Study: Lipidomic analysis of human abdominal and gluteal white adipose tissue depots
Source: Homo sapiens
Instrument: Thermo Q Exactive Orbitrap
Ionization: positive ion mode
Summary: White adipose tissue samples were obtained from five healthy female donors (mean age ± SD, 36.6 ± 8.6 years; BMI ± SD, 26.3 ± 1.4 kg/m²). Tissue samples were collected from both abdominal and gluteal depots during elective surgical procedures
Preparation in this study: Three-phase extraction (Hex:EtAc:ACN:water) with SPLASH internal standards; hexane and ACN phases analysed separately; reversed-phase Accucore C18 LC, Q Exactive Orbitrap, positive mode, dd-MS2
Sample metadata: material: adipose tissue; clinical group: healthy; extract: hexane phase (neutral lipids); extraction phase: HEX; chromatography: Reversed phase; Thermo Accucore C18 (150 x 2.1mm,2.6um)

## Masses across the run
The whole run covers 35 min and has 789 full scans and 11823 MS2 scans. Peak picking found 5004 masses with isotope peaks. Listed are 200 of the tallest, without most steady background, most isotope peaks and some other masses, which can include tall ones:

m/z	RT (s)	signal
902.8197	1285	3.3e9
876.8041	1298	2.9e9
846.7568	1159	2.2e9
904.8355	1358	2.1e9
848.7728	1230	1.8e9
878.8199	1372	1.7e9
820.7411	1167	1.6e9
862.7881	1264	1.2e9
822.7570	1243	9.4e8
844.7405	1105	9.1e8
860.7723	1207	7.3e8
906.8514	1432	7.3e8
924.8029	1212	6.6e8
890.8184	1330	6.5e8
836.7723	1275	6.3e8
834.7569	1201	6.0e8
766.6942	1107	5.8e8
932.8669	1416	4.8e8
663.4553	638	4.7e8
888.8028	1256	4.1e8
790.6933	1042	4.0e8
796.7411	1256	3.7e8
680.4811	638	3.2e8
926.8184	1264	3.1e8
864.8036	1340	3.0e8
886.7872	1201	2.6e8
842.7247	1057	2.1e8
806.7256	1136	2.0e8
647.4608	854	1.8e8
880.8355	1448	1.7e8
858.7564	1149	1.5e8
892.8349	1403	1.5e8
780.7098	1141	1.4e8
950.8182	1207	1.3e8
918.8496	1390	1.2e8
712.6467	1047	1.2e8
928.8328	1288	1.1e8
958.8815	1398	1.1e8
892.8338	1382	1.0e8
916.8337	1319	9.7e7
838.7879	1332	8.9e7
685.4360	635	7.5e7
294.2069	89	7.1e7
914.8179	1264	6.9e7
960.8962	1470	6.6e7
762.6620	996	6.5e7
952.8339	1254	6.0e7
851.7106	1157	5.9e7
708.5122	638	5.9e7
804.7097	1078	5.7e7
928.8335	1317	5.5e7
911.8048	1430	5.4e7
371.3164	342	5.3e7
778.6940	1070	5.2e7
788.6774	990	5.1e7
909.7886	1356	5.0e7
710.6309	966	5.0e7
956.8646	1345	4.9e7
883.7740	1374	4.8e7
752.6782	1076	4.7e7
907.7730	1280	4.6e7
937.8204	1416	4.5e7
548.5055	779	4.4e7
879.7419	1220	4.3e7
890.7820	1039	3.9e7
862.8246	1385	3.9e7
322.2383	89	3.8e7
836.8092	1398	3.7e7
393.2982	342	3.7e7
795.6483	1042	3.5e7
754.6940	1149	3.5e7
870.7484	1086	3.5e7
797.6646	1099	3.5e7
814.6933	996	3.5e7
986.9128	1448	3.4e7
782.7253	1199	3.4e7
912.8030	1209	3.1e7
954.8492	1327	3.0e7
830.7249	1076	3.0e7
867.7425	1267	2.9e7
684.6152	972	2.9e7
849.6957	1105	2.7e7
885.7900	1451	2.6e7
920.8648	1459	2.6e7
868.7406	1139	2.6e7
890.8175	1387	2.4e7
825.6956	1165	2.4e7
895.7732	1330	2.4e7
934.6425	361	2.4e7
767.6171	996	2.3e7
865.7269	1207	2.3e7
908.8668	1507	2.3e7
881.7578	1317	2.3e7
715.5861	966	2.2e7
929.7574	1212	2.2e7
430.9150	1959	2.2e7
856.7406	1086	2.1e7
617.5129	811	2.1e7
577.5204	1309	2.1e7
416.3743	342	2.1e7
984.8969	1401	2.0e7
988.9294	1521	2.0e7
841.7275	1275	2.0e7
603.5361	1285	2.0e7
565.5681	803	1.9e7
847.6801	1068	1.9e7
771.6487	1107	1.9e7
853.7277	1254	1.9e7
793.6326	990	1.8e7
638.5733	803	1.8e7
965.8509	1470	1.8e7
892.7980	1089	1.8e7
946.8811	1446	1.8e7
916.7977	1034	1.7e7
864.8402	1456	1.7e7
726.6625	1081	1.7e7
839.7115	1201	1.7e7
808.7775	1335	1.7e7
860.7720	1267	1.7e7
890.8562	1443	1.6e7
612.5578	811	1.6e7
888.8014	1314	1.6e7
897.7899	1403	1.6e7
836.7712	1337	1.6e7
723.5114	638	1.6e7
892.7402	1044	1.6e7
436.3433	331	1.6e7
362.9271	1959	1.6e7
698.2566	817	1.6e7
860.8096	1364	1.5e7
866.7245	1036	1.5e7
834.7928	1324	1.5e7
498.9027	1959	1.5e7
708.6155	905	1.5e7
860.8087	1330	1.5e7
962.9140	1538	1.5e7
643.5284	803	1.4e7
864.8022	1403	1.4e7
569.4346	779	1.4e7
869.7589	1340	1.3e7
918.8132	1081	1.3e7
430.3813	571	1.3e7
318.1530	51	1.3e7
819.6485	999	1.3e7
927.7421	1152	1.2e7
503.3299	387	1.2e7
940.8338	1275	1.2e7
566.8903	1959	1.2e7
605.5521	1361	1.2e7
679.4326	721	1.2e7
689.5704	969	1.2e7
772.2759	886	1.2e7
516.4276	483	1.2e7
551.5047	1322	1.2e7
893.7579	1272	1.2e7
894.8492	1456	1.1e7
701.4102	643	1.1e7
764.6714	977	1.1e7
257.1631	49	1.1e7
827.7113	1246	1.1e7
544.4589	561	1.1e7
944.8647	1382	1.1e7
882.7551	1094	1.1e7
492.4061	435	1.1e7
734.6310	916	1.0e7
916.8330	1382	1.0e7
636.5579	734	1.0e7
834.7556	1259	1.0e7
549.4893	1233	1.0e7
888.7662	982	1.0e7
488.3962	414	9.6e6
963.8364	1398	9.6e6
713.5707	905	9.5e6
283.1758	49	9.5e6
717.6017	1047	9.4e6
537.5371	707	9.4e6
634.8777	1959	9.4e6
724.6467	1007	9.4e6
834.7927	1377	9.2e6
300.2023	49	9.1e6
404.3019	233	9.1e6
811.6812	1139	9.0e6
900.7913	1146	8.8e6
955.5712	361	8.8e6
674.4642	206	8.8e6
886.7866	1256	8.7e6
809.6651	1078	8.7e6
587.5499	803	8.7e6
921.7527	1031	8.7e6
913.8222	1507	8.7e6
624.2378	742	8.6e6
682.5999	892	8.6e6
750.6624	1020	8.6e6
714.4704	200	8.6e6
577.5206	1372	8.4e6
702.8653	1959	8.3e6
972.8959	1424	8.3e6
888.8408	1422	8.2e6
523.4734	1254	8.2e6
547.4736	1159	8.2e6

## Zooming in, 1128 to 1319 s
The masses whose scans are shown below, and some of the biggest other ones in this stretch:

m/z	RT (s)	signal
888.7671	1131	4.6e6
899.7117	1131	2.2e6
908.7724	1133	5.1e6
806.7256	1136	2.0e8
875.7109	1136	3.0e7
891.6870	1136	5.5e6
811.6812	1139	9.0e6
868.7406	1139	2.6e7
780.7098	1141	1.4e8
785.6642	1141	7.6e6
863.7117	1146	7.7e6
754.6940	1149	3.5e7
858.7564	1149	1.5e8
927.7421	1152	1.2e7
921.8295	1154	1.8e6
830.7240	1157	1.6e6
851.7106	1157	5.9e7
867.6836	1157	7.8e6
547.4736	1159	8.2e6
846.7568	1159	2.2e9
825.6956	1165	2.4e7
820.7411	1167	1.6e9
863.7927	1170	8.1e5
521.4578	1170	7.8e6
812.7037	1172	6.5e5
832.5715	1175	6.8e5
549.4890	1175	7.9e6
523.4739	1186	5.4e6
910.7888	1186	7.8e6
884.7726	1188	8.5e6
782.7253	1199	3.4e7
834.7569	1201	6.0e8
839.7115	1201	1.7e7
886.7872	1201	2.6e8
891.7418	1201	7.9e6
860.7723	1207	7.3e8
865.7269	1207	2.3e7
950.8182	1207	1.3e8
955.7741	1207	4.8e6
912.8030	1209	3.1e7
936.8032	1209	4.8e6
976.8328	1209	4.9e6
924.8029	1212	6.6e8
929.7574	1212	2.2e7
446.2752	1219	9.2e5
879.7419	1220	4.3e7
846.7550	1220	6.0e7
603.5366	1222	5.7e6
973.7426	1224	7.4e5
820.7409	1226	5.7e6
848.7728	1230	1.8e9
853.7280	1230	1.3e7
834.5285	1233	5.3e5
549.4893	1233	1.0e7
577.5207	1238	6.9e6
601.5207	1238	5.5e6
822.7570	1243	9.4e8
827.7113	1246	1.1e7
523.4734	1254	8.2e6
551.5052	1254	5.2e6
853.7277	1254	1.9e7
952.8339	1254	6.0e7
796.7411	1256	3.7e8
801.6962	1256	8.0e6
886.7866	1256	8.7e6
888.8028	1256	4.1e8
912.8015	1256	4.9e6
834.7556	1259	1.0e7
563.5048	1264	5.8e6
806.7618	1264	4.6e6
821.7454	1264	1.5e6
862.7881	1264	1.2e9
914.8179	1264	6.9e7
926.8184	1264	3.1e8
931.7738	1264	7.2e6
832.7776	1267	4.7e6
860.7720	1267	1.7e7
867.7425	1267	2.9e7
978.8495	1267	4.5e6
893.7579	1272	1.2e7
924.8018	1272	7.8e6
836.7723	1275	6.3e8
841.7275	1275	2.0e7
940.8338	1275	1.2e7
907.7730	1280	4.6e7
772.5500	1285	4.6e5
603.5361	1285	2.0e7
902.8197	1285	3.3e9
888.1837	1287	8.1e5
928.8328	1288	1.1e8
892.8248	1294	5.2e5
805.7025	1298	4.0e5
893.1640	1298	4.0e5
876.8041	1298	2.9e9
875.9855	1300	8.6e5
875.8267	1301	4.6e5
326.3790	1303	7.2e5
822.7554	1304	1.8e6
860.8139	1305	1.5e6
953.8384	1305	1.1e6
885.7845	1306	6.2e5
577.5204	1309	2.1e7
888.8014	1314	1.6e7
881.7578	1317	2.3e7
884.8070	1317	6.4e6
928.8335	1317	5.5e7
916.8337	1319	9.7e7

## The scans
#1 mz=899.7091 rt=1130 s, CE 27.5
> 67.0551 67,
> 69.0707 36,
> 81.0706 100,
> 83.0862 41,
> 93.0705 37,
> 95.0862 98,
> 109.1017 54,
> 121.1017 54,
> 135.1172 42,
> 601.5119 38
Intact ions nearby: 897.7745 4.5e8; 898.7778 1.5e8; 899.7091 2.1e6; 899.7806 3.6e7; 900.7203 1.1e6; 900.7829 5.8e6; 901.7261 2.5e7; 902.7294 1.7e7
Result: Small ions: 109.1017 C8H13+, 95.0862 C7H11+, 93.0705 C7H9+, 83.0862 C6H11+, 81.0706 C6H9+, 69.0707 C5H9+, 67.0551 C5H7+. The spectrum may be mixed.

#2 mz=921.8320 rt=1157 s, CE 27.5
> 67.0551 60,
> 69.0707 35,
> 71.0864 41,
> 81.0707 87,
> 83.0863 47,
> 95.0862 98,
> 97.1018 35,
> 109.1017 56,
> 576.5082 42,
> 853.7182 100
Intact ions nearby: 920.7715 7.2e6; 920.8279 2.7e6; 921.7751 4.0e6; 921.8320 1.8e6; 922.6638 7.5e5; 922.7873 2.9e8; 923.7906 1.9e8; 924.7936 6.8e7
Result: Best ion formula, uncertain: C57H110NO7+. The selected precursor is its M+1 isotope peak. (p = 0.86) The spectrum may be mixed.

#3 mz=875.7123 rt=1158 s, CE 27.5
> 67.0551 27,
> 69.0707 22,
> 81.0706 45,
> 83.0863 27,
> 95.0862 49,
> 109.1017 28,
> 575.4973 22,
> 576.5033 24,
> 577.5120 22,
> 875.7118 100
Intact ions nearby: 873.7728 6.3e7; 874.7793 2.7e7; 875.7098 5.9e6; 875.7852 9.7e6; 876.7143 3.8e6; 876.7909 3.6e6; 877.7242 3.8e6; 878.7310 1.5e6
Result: Best ion formula, uncertain: C55H96NaO6+. The spectrum may be mixed.
Peak formulas, by exact mass: 67.0551 = C5H7+; 69.0707 = C5H9+; 81.0706 = C6H9+; 83.0863 = C6H11+; 95.0862 = C7H11+; 109.1017 = C8H13+; 875.7118 = precursor

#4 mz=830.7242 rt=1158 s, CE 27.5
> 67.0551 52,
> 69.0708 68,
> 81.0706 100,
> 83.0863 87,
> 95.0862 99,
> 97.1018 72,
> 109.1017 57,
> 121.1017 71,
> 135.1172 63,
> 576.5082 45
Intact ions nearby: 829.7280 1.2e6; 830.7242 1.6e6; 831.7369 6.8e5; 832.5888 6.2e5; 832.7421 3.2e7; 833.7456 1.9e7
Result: Small ions: 109.1017 C8H13+, 97.1018 C7H13+, 95.0862 C7H11+, 83.0863 C6H11+, 81.0706 C6H9+, 69.0708 C5H9+, 67.0551 C5H7+. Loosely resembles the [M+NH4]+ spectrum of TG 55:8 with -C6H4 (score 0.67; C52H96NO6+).

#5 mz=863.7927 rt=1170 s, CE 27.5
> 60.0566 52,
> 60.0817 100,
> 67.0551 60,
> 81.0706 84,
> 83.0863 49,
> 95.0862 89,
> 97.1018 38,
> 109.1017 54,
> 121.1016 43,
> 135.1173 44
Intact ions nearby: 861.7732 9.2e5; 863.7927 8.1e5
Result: Small ions: 109.1017 C8H13+, 97.1018 C7H13+, 95.0862 C7H11+, 83.0863 C6H11+, 81.0706 C6H9+, 67.0551 C5H7+.

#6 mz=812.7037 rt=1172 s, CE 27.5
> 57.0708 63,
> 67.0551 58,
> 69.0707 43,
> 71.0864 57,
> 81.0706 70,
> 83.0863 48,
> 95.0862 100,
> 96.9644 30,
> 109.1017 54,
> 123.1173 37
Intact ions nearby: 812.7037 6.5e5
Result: Small ions: 109.1017 C8H13+, 95.0862 C7H11+, 83.0863 C6H11+, 81.0706 C6H9+, 71.0864 C5H11+, 69.0707 C5H9+, 67.0551 C5H7+.

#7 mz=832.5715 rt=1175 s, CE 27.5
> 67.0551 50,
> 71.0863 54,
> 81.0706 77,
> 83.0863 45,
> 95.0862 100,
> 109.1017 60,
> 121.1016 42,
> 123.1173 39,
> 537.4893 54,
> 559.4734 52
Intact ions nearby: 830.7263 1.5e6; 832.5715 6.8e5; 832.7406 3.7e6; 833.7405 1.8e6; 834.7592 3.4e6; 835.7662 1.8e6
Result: Small ions: 109.1017 C8H13+, 95.0862 C7H11+, 83.0863 C6H11+, 81.0706 C6H9+, 71.0863 C5H11+, 67.0551 C5H7+. The spectrum may be mixed.

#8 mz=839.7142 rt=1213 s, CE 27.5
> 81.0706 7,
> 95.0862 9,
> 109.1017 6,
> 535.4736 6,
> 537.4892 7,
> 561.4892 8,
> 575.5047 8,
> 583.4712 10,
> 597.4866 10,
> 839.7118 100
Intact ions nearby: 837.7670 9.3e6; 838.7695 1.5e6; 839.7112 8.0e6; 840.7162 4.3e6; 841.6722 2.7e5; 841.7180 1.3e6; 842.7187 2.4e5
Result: Best ion formula, uncertain: C52H96NaO6+.
Peak formulas, by exact mass: 81.0706 = C6H9+; 95.0862 = C7H11+; 109.1017 = C8H13+; 583.4712 = C36H64NaO4+; 597.4866 = C37H66NaO4+; 839.7118 = precursor

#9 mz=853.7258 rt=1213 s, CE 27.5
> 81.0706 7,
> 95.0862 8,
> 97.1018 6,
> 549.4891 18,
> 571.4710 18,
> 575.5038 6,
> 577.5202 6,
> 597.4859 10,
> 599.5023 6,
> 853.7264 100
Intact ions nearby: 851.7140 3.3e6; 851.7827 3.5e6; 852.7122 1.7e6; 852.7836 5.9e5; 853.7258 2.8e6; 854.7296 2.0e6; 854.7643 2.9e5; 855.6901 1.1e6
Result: Likely formula C53H98O6 ([M+Na]+, ion C53H98NaO6+). (p = 0.94). Class: Glycerolipids.
Peak formulas, by exact mass: 81.0706 = C6H9+; 95.0862 = C7H11+; 97.1018 = C7H13+; 571.4710 = C35H64NaO4+; 575.5038 = C35H68NaO4+; 599.5023 = C37H68NaO4+; 853.7264 = precursor

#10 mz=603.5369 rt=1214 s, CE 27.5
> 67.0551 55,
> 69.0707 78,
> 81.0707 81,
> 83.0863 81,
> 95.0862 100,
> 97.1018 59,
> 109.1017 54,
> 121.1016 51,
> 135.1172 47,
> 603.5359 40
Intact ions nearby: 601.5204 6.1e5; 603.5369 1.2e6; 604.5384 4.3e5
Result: The ion is C39H71O4+. (p = 1.00).
Peak formulas, by exact mass: 67.0551 = C5H7+; 69.0707 = C5H9+; 81.0707 = C6H9+; 83.0863 = C6H11+; 95.0862 = C7H11+; 97.1018 = C7H13+; 109.1017 = C8H13+; 603.5359 = precursor

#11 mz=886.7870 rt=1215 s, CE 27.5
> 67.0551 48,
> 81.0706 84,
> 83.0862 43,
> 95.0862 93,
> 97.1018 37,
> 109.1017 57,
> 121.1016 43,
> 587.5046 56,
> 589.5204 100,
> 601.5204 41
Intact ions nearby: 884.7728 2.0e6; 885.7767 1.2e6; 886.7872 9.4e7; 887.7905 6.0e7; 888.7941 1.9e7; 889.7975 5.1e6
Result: Level 3: TG 53:4 | C56H100O6 | [M+NH4]+. Only the total of carbons and double bonds is known.
Peak formulas, by exact mass: 67.0551 = C5H7+; 81.0706 = C6H9+; 83.0862 = C6H11+; 95.0862 = C7H11+; 97.1018 = C7H13+; 109.1017 = C8H13+; 587.5046 = C38H67O4+; 589.5204 = C38H69O4+; 601.5204 = C39H69O4+

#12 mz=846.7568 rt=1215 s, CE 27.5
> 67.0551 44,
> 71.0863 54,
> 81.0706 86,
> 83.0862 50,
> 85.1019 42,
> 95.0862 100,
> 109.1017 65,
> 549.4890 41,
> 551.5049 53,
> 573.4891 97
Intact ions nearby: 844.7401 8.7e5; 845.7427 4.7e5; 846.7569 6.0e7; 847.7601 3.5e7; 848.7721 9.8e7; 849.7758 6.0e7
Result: Lipid: TG 50:3 (C53H96O6, [M+NH4]+). Sum composition; the individual chains are not resolved.
Peak formulas, by exact mass: 67.0551 = C5H7+; 71.0863 = C5H11+; 81.0706 = C6H9+; 83.0862 = C6H11+; 85.1019 = C6H13+; 95.0862 = C7H11+; 109.1017 = C8H13+; 549.4890 = C35H65O4+; 551.5049 = C35H67O4+; 573.4891 = C37H65O4+

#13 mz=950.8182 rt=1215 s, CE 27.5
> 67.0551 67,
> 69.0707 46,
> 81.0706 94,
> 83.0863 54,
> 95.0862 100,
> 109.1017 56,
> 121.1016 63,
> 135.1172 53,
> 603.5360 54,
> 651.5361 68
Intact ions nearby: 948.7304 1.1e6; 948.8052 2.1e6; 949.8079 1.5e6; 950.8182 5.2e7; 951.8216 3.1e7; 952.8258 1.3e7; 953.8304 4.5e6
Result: Level 3: TG 58:7 | C61H104O6 | [M+NH4]+.
Peak formulas, by exact mass: 67.0551 = C5H7+; 69.0707 = C5H9+; 81.0706 = C6H9+; 83.0863 = C6H11+; 95.0862 = C7H11+; 109.1017 = C8H13+; 603.5360 = C39H71O4+; 651.5361 = C43H71O4+

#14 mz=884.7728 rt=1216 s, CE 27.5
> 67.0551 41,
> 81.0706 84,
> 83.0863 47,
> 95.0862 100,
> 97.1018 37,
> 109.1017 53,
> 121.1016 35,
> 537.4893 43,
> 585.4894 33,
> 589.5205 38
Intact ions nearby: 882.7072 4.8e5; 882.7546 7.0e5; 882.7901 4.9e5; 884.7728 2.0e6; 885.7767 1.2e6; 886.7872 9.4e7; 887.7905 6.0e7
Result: [M+NH4]+ of TG 53:5, C56H98O6 (rule-based lipid annotation). Only the total of carbons and double bonds is known.
Peak formulas, by exact mass: 67.0551 = C5H7+; 81.0706 = C6H9+; 83.0863 = C6H11+; 95.0862 = C7H11+; 97.1018 = C7H13+; 109.1017 = C8H13+; 537.4893 = C34H65O4+; 585.4894 = C38H65O4+; 589.5205 = C38H69O4+

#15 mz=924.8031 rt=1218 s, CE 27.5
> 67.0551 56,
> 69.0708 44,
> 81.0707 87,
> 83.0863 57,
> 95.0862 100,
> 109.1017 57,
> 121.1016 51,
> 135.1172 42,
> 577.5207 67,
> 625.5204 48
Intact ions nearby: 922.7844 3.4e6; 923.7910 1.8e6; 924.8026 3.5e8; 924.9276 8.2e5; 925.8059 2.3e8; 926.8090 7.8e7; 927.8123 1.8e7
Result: [M+NH4]+ of TG 56:6, C59H102O6 (rule-based lipid annotation). Sum composition; the individual chains are not resolved.
Peak formulas, by exact mass: 67.0551 = C5H7+; 69.0708 = C5H9+; 81.0707 = C6H9+; 83.0863 = C6H11+; 95.0862 = C7H11+; 109.1017 = C8H13+; 577.5207 = C37H69O4+; 625.5204 = C41H69O4+

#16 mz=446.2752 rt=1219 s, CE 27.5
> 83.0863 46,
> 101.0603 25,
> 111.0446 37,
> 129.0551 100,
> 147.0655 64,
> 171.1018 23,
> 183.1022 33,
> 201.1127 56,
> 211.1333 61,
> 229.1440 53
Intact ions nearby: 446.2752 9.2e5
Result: Likely formula C22H36O8 ([M+NH4]+, ion C22H40NO8+). (p = 0.92).
Peak formulas, by exact mass: 83.0863 = C6H11+; 101.0603 = C5H9O2+; 111.0446 = C6H7O2+; 129.0551 = C6H9O3+; 147.0655 = C6H11O4+; 171.1018 = C9H15O3+; 183.1022 = C10H15O3+; 201.1127 = C10H17O4+; 211.1333 = C12H19O3+; 229.1440 = C12H21O4+
Candidates for C22H36O8 [M+NH4]+, with the chance of each: O=C1CCCCC(=O)OCCCCOC(=O)CCCCC(=O)OCCCCCCO1 (in silico) (0.09); CC1(C)COC(=O)CCCCC(=O)OCC(C)(C)COC(=O)CCCCC(=O)OC1 (0.04); O=C1CCCCCCC(=O)OCCCCOC(=O)CCCCC(=O)OCCCCO1 (in silico) (0.03); something else (0.84)

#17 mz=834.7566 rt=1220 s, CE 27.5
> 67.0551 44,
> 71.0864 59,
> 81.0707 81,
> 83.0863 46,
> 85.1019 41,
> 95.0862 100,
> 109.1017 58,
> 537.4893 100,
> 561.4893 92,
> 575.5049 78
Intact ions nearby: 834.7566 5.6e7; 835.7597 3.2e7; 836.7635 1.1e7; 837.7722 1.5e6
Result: Level 3: TG 49:2 | C52H96O6 | [M+NH4]+. Sum composition; the individual chains are not resolved.
Peak formulas, by exact mass: 67.0551 = C5H7+; 71.0864 = C5H11+; 81.0707 = C6H9+; 83.0863 = C6H11+; 85.1019 = C6H13+; 95.0862 = C7H11+; 109.1017 = C8H13+; 537.4893 = C34H65O4+; 561.4893 = C36H65O4+; 575.5049 = C37H67O4+

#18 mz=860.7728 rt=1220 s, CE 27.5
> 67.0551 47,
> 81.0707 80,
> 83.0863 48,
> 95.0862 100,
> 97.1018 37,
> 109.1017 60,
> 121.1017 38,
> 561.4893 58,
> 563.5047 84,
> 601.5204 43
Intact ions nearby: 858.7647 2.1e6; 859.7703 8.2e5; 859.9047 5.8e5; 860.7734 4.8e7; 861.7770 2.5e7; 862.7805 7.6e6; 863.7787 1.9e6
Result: Lipid: TG 51:3 (C54H98O6, [M+NH4]+).
Peak formulas, by exact mass: 67.0551 = C5H7+; 81.0707 = C6H9+; 83.0863 = C6H11+; 95.0862 = C7H11+; 97.1018 = C7H13+; 109.1017 = C8H13+; 561.4893 = C36H65O4+; 563.5047 = C36H67O4+; 601.5204 = C39H69O4+

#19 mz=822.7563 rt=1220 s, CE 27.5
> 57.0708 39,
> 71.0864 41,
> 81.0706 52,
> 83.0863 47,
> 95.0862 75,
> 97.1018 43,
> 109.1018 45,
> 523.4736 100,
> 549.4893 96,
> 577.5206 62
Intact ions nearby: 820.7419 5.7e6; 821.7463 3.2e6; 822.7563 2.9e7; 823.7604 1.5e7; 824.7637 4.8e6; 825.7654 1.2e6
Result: Lipid: TG 48:1 (C51H96O6, [M+NH4]+).
Peak formulas, by exact mass: 57.0708 = C4H9+; 71.0864 = C5H11+; 81.0706 = C6H9+; 83.0863 = C6H11+; 95.0862 = C7H11+; 97.1018 = C7H13+; 109.1018 = C8H13+; 523.4736 = C33H63O4+; 549.4893 = C35H65O4+; 577.5206 = C37H69O4+

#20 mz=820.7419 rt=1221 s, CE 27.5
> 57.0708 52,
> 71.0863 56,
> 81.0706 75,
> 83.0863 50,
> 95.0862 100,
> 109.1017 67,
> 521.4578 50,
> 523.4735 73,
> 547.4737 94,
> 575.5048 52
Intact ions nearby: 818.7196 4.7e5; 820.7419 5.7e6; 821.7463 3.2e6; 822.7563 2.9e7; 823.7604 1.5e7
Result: Level 3: TG 48:2 | C51H94O6 | [M+NH4]+. Only the total of carbons and double bonds is known.
Peak formulas, by exact mass: 57.0708 = C4H9+; 71.0863 = C5H11+; 81.0706 = C6H9+; 83.0863 = C6H11+; 95.0862 = C7H11+; 109.1017 = C8H13+; 521.4578 = C33H61O4+; 523.4735 = C33H63O4+; 547.4737 = C35H63O4+; 575.5048 = C37H67O4+

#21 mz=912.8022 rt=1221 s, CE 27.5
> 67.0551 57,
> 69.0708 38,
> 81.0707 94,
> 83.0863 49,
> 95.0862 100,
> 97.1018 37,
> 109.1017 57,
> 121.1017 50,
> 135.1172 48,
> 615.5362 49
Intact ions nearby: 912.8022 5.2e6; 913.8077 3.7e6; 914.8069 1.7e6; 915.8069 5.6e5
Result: triacylglycerol; TG 55:5; C58H102O6; [M+NH4]+. Only the total of carbons and double bonds is known.
Peak formulas, by exact mass: 67.0551 = C5H7+; 69.0708 = C5H9+; 81.0707 = C6H9+; 83.0863 = C6H11+; 95.0862 = C7H11+; 97.1018 = C7H13+; 109.1017 = C8H13+; 615.5362 = C40H71O4+

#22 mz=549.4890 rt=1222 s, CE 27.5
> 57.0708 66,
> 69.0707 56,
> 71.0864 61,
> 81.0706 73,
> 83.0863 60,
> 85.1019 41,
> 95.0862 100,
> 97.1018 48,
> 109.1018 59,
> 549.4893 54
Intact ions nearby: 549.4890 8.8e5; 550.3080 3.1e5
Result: Elutes with scan 9, whose fragments include this mass, so it may be a piece broken off in the ion source. From this scan alone: Likely formula C35H66O5 ([M+H-H2O]+, ion C35H65O4+). (p = 0.96). Class: Glycerolipids.
Peak formulas, by exact mass: 57.0708 = C4H9+; 69.0707 = C5H9+; 71.0864 = C5H11+; 81.0706 = C6H9+; 83.0863 = C6H11+; 85.1019 = C6H13+; 95.0862 = C7H11+; 97.1018 = C7H13+; 109.1018 = C8H13+; 549.4893 = precursor

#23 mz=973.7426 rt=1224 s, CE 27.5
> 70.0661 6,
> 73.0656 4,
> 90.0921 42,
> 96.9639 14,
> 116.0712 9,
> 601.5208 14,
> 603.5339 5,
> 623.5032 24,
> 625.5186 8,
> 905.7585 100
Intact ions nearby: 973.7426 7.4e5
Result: Small ions: 116.0712 C5H10NO2+, 90.0921 C4H12NO+.

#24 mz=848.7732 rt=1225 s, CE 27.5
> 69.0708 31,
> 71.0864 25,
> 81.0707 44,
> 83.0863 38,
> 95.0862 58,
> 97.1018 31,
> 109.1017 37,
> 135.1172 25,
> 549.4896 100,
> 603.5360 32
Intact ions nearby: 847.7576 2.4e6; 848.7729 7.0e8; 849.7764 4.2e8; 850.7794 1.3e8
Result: Elutes with scan 9, and the two masses fit one molecule, C53H98O6, as [M+Na]+ there and [M+NH4]+ here. triacylglycerol; TG 50:2; C53H98O6; [M+NH4]+. Only the total of carbons and double bonds is known.
Peak formulas, by exact mass: 69.0708 = C5H9+; 71.0864 = C5H11+; 81.0707 = C6H9+; 83.0863 = C6H11+; 95.0862 = C7H11+; 97.1018 = C7H13+; 109.1017 = C8H13+; 549.4896 = C35H65O4+; 603.5360 = C39H71O4+

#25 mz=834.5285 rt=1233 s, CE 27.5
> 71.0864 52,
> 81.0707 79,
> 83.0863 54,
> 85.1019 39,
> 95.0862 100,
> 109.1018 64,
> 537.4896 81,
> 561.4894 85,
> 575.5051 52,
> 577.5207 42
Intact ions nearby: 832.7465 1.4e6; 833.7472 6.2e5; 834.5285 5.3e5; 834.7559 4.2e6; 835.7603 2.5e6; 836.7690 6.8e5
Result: Small ions: 109.1018 C8H13+, 95.0862 C7H11+, 85.1019 C6H13+, 83.0863 C6H11+, 81.0707 C6H9+, 71.0864 C5H11+. The spectrum may be mixed.

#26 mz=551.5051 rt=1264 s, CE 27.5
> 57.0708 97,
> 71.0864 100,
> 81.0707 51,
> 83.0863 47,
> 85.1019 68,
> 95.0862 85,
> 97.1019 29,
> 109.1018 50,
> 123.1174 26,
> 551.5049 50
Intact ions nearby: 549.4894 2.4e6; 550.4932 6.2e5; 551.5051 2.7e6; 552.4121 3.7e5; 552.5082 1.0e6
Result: Best ion formula, uncertain: C35H67O4+.
Peak formulas, by exact mass: 57.0708 = C4H9+; 71.0864 = C5H11+; 81.0707 = C6H9+; 83.0863 = C6H11+; 85.1019 = C6H13+; 95.0862 = C7H11+; 97.1019 = C7H13+; 109.1018 = C8H13+; 551.5049 = precursor

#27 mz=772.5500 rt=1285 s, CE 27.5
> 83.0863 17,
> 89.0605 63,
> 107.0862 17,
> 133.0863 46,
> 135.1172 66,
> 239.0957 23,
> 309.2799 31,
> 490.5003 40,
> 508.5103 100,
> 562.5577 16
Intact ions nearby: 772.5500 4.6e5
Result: Tentatively the lipid PS 36:1 (C42H80NO10P, [M+H-H2O]+). (p = 0.56).
Peak formulas, by exact mass: 83.0863 = C6H11+; 107.0862 = C8H11+; 239.0957 = C15H13NO2+•; 309.2799 = C20H37O2+; 490.5003 = C33H64NO+; 508.5103 = C33H66NO2+; 562.5577 = C37H72NO2+

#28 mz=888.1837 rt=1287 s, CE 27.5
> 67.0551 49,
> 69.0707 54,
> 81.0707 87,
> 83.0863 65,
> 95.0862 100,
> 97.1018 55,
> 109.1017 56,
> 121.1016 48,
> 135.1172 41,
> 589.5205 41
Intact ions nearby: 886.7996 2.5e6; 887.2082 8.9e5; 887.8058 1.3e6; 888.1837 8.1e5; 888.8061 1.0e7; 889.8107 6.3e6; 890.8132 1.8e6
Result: Small ions: 109.1017 C8H13+, 97.1018 C7H13+, 95.0862 C7H11+, 83.0863 C6H11+, 81.0707 C6H9+, 69.0707 C5H9+, 67.0551 C5H7+. The spectrum may be mixed.

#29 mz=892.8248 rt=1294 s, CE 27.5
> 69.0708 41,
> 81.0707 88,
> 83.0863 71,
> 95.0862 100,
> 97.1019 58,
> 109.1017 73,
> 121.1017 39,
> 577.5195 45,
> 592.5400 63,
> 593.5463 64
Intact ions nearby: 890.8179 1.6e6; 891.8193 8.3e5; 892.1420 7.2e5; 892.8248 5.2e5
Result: Best ion formula, uncertain: C56H108NO6+.

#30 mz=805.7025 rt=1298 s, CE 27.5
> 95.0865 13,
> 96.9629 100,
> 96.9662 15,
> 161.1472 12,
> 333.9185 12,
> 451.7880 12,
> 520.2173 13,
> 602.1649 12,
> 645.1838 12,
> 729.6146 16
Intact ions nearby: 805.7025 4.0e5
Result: Small ions: 95.0865 C7H11+.

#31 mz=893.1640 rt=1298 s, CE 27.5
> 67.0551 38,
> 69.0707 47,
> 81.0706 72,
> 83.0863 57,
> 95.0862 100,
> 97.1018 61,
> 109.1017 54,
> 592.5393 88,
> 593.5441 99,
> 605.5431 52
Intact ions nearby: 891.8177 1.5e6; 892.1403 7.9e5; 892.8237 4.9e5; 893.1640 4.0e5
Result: Small ions: 109.1017 C8H13+, 97.1018 C7H13+, 95.0862 C7H11+, 83.0863 C6H11+, 81.0706 C6H9+, 69.0707 C5H9+, 67.0551 C5H7+. The spectrum may be mixed.

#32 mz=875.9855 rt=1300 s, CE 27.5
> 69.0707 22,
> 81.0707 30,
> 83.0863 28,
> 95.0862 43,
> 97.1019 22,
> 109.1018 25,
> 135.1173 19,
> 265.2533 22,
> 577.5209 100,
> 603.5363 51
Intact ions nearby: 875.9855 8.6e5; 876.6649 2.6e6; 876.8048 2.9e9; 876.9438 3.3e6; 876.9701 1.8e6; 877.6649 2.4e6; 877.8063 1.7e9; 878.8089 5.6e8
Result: Small ions: 109.1018 C8H13+, 97.1019 C7H13+, 95.0862 C7H11+, 83.0863 C6H11+, 81.0707 C6H9+, 69.0707 C5H9+. The spectrum may be mixed.

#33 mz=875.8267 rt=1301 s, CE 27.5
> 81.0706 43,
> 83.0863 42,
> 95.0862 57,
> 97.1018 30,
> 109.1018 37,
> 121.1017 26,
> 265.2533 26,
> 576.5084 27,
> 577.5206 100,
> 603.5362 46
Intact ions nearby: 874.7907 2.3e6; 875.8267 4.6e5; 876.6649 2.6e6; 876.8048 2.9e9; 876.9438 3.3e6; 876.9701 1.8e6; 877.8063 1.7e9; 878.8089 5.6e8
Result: Small ions: 109.1018 C8H13+, 97.1018 C7H13+, 95.0862 C7H11+, 83.0863 C6H11+, 81.0706 C6H9+. The spectrum may be mixed.

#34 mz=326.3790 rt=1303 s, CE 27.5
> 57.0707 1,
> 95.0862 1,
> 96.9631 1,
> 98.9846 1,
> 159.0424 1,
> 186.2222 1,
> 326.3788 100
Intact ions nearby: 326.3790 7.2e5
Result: Best ion formula, uncertain: C22H48N+.

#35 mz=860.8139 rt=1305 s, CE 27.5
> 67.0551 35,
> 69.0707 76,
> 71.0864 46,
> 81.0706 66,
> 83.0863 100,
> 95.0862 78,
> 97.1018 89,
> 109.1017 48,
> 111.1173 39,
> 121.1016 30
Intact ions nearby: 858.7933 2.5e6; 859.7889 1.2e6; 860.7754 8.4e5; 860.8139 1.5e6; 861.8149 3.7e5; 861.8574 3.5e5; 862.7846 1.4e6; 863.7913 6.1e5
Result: Small ions: 111.1173 C8H15+, 109.1017 C8H13+, 97.1018 C7H13+, 95.0862 C7H11+, 83.0863 C6H11+, 81.0706 C6H9+, 71.0864 C5H11+, 69.0707 C5H9+, 67.0551 C5H7+.

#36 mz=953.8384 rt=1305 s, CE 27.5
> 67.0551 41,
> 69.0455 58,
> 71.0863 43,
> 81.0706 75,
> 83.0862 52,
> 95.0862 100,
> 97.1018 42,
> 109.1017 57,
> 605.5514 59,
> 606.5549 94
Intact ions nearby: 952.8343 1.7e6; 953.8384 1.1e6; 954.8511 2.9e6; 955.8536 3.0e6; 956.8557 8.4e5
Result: Best ion formula, uncertain: C61H110NO6+.

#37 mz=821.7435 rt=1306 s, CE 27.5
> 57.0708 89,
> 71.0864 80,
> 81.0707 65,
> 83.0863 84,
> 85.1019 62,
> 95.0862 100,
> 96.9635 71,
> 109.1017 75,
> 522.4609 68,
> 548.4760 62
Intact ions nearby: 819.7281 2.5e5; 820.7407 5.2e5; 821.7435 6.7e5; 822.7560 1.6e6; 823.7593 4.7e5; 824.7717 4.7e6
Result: Best ion formula, uncertain: C51H98NO6+.

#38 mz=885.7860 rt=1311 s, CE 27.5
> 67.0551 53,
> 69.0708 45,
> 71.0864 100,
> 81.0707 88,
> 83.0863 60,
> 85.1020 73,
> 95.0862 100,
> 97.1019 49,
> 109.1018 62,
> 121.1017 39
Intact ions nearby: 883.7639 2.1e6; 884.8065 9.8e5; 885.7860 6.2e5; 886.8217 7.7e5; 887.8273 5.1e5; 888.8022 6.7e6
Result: Small ions: 109.1018 C8H13+, 97.1019 C7H13+, 95.0862 C7H11+, 85.1020 C6H13+, 83.0863 C6H11+, 81.0707 C6H9+, 71.0864 C5H11+, 69.0708 C5H9+, 67.0551 C5H7+.

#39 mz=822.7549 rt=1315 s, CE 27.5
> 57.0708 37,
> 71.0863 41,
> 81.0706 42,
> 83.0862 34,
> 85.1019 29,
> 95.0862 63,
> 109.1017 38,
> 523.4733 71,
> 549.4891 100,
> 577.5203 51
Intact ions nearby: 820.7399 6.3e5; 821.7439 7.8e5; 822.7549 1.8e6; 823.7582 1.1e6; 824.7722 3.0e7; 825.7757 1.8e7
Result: triacylglycerol; TG 48:1; C51H96O6; [M+NH4]+.
Peak formulas, by exact mass: 57.0708 = C4H9+; 71.0863 = C5H11+; 81.0706 = C6H9+; 83.0862 = C6H11+; 85.1019 = C6H13+; 95.0862 = C7H11+; 109.1017 = C8H13+; 523.4733 = C33H63O4+; 549.4891 = C35H65O4+; 577.5203 = C37H69O4+

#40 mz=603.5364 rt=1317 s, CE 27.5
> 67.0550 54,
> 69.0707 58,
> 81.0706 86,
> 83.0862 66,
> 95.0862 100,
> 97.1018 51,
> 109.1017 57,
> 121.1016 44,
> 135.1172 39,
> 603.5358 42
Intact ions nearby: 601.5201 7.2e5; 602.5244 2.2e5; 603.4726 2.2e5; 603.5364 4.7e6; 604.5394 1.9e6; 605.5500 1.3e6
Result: The ion is C39H71O4+. (p = 1.00). Class: Glycerolipids.
Peak formulas, by exact mass: 67.0550 = C5H7+; 69.0707 = C5H9+; 81.0706 = C6H9+; 83.0862 = C6H11+; 95.0862 = C7H11+; 97.1018 = C7H13+; 109.1017 = C8H13+; 603.5358 = precursor

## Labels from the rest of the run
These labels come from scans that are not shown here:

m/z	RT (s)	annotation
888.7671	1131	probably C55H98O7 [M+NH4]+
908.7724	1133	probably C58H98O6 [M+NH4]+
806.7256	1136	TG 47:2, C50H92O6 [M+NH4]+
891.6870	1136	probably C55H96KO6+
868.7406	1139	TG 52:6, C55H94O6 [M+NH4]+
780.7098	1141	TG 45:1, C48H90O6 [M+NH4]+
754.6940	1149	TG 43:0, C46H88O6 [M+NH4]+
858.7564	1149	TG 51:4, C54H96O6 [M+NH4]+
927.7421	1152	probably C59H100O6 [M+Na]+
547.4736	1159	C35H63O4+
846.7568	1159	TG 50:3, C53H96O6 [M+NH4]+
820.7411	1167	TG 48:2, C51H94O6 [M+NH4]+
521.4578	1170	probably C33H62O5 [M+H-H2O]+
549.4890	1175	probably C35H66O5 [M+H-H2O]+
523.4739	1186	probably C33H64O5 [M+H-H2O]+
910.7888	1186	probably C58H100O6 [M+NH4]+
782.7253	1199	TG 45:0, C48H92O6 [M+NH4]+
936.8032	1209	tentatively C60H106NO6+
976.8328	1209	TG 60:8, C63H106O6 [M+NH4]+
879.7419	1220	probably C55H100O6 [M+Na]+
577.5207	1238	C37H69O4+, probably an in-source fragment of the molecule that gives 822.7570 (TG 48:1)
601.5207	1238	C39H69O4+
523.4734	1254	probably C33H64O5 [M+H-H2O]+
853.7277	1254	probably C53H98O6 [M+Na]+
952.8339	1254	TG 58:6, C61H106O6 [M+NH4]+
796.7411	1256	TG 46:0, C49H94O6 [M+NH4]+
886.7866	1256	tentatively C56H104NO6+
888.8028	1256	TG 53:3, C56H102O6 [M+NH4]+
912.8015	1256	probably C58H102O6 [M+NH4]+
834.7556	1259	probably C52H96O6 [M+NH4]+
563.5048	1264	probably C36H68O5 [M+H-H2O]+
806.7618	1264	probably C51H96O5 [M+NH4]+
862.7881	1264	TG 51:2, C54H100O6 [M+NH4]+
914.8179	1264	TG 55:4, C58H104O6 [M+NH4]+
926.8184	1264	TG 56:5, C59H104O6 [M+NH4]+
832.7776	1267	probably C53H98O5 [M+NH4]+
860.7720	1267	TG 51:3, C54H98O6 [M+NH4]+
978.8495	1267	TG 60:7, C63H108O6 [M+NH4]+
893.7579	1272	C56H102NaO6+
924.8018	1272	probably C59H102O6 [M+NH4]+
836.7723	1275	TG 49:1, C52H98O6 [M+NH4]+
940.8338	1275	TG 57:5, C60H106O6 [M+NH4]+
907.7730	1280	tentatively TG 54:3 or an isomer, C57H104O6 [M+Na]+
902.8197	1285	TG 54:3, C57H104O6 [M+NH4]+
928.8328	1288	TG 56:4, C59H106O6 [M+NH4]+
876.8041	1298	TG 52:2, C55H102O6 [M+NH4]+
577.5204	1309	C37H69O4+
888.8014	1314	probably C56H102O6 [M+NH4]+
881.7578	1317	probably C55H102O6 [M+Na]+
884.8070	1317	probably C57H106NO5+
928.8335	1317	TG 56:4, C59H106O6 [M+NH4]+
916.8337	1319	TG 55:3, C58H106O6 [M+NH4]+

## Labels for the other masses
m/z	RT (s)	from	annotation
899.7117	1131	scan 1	unlabelled
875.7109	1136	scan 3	tentatively C55H96NaO6+ (the spectrum may be mixed)
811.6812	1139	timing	probably [M+Na]+ of the molecule that gives 806.7256 (TG 47:2)
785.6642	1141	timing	probably [M+Na]+ of the molecule that gives 780.7098 (TG 45:1)
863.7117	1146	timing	probably [M+Na]+ of the molecule that gives 858.7564 (TG 51:4)
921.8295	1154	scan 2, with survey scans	probably an isotope peak of 920.8262
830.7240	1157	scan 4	unlabelled
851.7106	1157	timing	probably [M+Na]+ of the molecule that gives 846.7568 (TG 50:3)
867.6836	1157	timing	probably [M+K]+ of the molecule that gives 846.7568 (TG 50:3)
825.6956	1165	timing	probably [M+Na]+ of the molecule that gives 820.7411 (TG 48:2)
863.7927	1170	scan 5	unlabelled
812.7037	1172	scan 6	unlabelled
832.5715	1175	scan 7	unlabelled
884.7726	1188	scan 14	TG 53:5, C56H98O6 [M+NH4]+
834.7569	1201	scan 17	TG 49:2, C52H96O6 [M+NH4]+
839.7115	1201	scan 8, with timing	probably [M+Na]+ of the molecule that gives 834.7569 (TG 49:2)
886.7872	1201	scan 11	TG 53:4, C56H100O6 [M+NH4]+
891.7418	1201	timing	probably [M+Na]+ of the molecule that gives 886.7872 (TG 53:4)
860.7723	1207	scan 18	TG 51:3, C54H98O6 [M+NH4]+
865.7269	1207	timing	probably [M+Na]+ of the molecule that gives 860.7723 (TG 51:3)
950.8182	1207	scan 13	TG 58:7, C61H104O6 [M+NH4]+
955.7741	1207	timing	probably [M+Na]+ of the molecule that gives 950.8182 (TG 58:7)
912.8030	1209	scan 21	TG 55:5, C58H102O6 [M+NH4]+
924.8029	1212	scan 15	TG 56:6, C59H102O6 [M+NH4]+
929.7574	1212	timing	probably [M+Na]+ of the molecule that gives 924.8029 (TG 56:6)
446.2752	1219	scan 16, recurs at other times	probably C22H36O8 [M+NH4]+ (perhaps background, or a peak's tail)
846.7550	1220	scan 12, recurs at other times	TG 50:3, C53H96O6 [M+NH4]+ (perhaps background, or a peak's tail)
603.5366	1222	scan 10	C39H71O4+
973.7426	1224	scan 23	unlabelled
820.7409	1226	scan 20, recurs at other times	TG 48:2, C51H94O6 [M+NH4]+ (perhaps background, or a peak's tail)
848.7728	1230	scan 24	TG 50:2, C53H98O6 [M+NH4]+
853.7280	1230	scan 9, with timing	probably [M+Na]+ of the molecule that gives 848.7728 (TG 50:2)
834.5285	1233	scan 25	unlabelled
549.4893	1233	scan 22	probably C35H66O5 [M+H-H2O]+
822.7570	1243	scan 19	TG 48:1, C51H96O6 [M+NH4]+
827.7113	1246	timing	probably [M+Na]+ of the molecule that gives 822.7570 (TG 48:1)
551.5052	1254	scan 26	tentatively C35H67O4+
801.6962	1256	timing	probably [M+Na]+ of the molecule that gives 796.7411 (TG 46:0)
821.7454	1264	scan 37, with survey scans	probably an isotope peak of 820.7418
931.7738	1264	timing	probably [M+Na]+ of the molecule that gives 926.8184 (TG 56:5)
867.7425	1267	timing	probably [M+Na]+ of the molecule that gives 862.7881 (TG 51:2)
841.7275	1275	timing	probably [M+Na]+ of the molecule that gives 836.7723 (TG 49:1)
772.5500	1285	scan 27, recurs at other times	tentatively PS 36:1, C42H80NO10P [M+H-H2O]+ (perhaps background, or a peak's tail)
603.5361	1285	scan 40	C39H71O4+
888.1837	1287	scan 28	unlabelled
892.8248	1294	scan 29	perhaps an isotope peak of C56H108NO6+
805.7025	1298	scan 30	unlabelled
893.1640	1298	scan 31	unlabelled
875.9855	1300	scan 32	unlabelled
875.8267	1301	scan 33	unlabelled
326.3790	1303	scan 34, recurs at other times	tentatively C22H48N+ (perhaps background, or a peak's tail)
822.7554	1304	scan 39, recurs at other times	TG 48:1, C51H96O6 [M+NH4]+ (perhaps background, or a peak's tail)
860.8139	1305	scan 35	unlabelled
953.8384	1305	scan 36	perhaps an isotope peak of C61H110NO6+
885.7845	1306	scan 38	unlabelled

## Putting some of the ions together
- At 1136 s, 2 masses probably come from one molecule, TG 47:2 (C50H92O6): 806.7256 [M+NH4]+ and 811.6812 [M+Na]+.
- At 1141 s, 2 masses probably come from one molecule, TG 45:1 (C48H90O6): 780.7098 [M+NH4]+ and 785.6642 [M+Na]+.
- At 1149 s, 2 masses probably come from one molecule, TG 51:4 (C54H96O6): 858.7564 [M+NH4]+ and 863.7117 [M+Na]+.
- At 1159 s, 3 masses probably come from one molecule, TG 50:3 (C53H96O6): 846.7568 [M+NH4]+, 851.7106 [M+Na]+ and 867.6836 [M+K]+.
- At 1167 s, 2 masses probably come from one molecule, TG 48:2 (C51H94O6): 820.7411 [M+NH4]+ and 825.6956 [M+Na]+.
- At 1201 s, 2 masses probably come from one molecule, TG 49:2 (C52H96O6): 834.7569 [M+NH4]+ and 839.7115 [M+Na]+.
- At 1201 s, 2 masses probably come from one molecule, TG 53:4 (C56H100O6): 886.7872 [M+NH4]+ and 891.7418 [M+Na]+.
- At 1207 s, 2 masses probably come from one molecule, TG 51:3 (C54H98O6): 860.7723 [M+NH4]+ and 865.7269 [M+Na]+.
- At 1207 s, 2 masses probably come from one molecule, TG 58:7 (C61H104O6): 950.8182 [M+NH4]+ and 955.7741 [M+Na]+.
- At 1212 s, 2 masses probably come from one molecule, TG 56:6 (C59H102O6): 924.8029 [M+NH4]+ and 929.7574 [M+Na]+.
- At 1230 s, 2 masses probably come from one molecule, TG 50:2 (C53H98O6): 848.7728 [M+NH4]+ and 853.7280 [M+Na]+.
- At 1243 s, 3 masses probably come from one molecule, TG 48:1 (C51H96O6): 822.7570 [M+NH4]+, 827.7113 [M+Na]+ and 577.5207 fragment.
- At 1256 s, 2 masses probably come from one molecule, TG 46:0 (C49H94O6): 796.7411 [M+NH4]+ and 801.6962 [M+Na]+.
- At 1264 s, 2 masses probably come from one molecule, TG 51:2 (C54H100O6): 862.7881 [M+NH4]+ and 867.7425 [M+Na]+.
- At 1264 s, 2 masses probably come from one molecule, TG 56:5 (C59H104O6): 926.8184 [M+NH4]+ and 931.7738 [M+Na]+.
- At 1275 s, 2 masses probably come from one molecule, TG 49:1 (C52H98O6): 836.7723 [M+NH4]+ and 841.7275 [M+Na]+.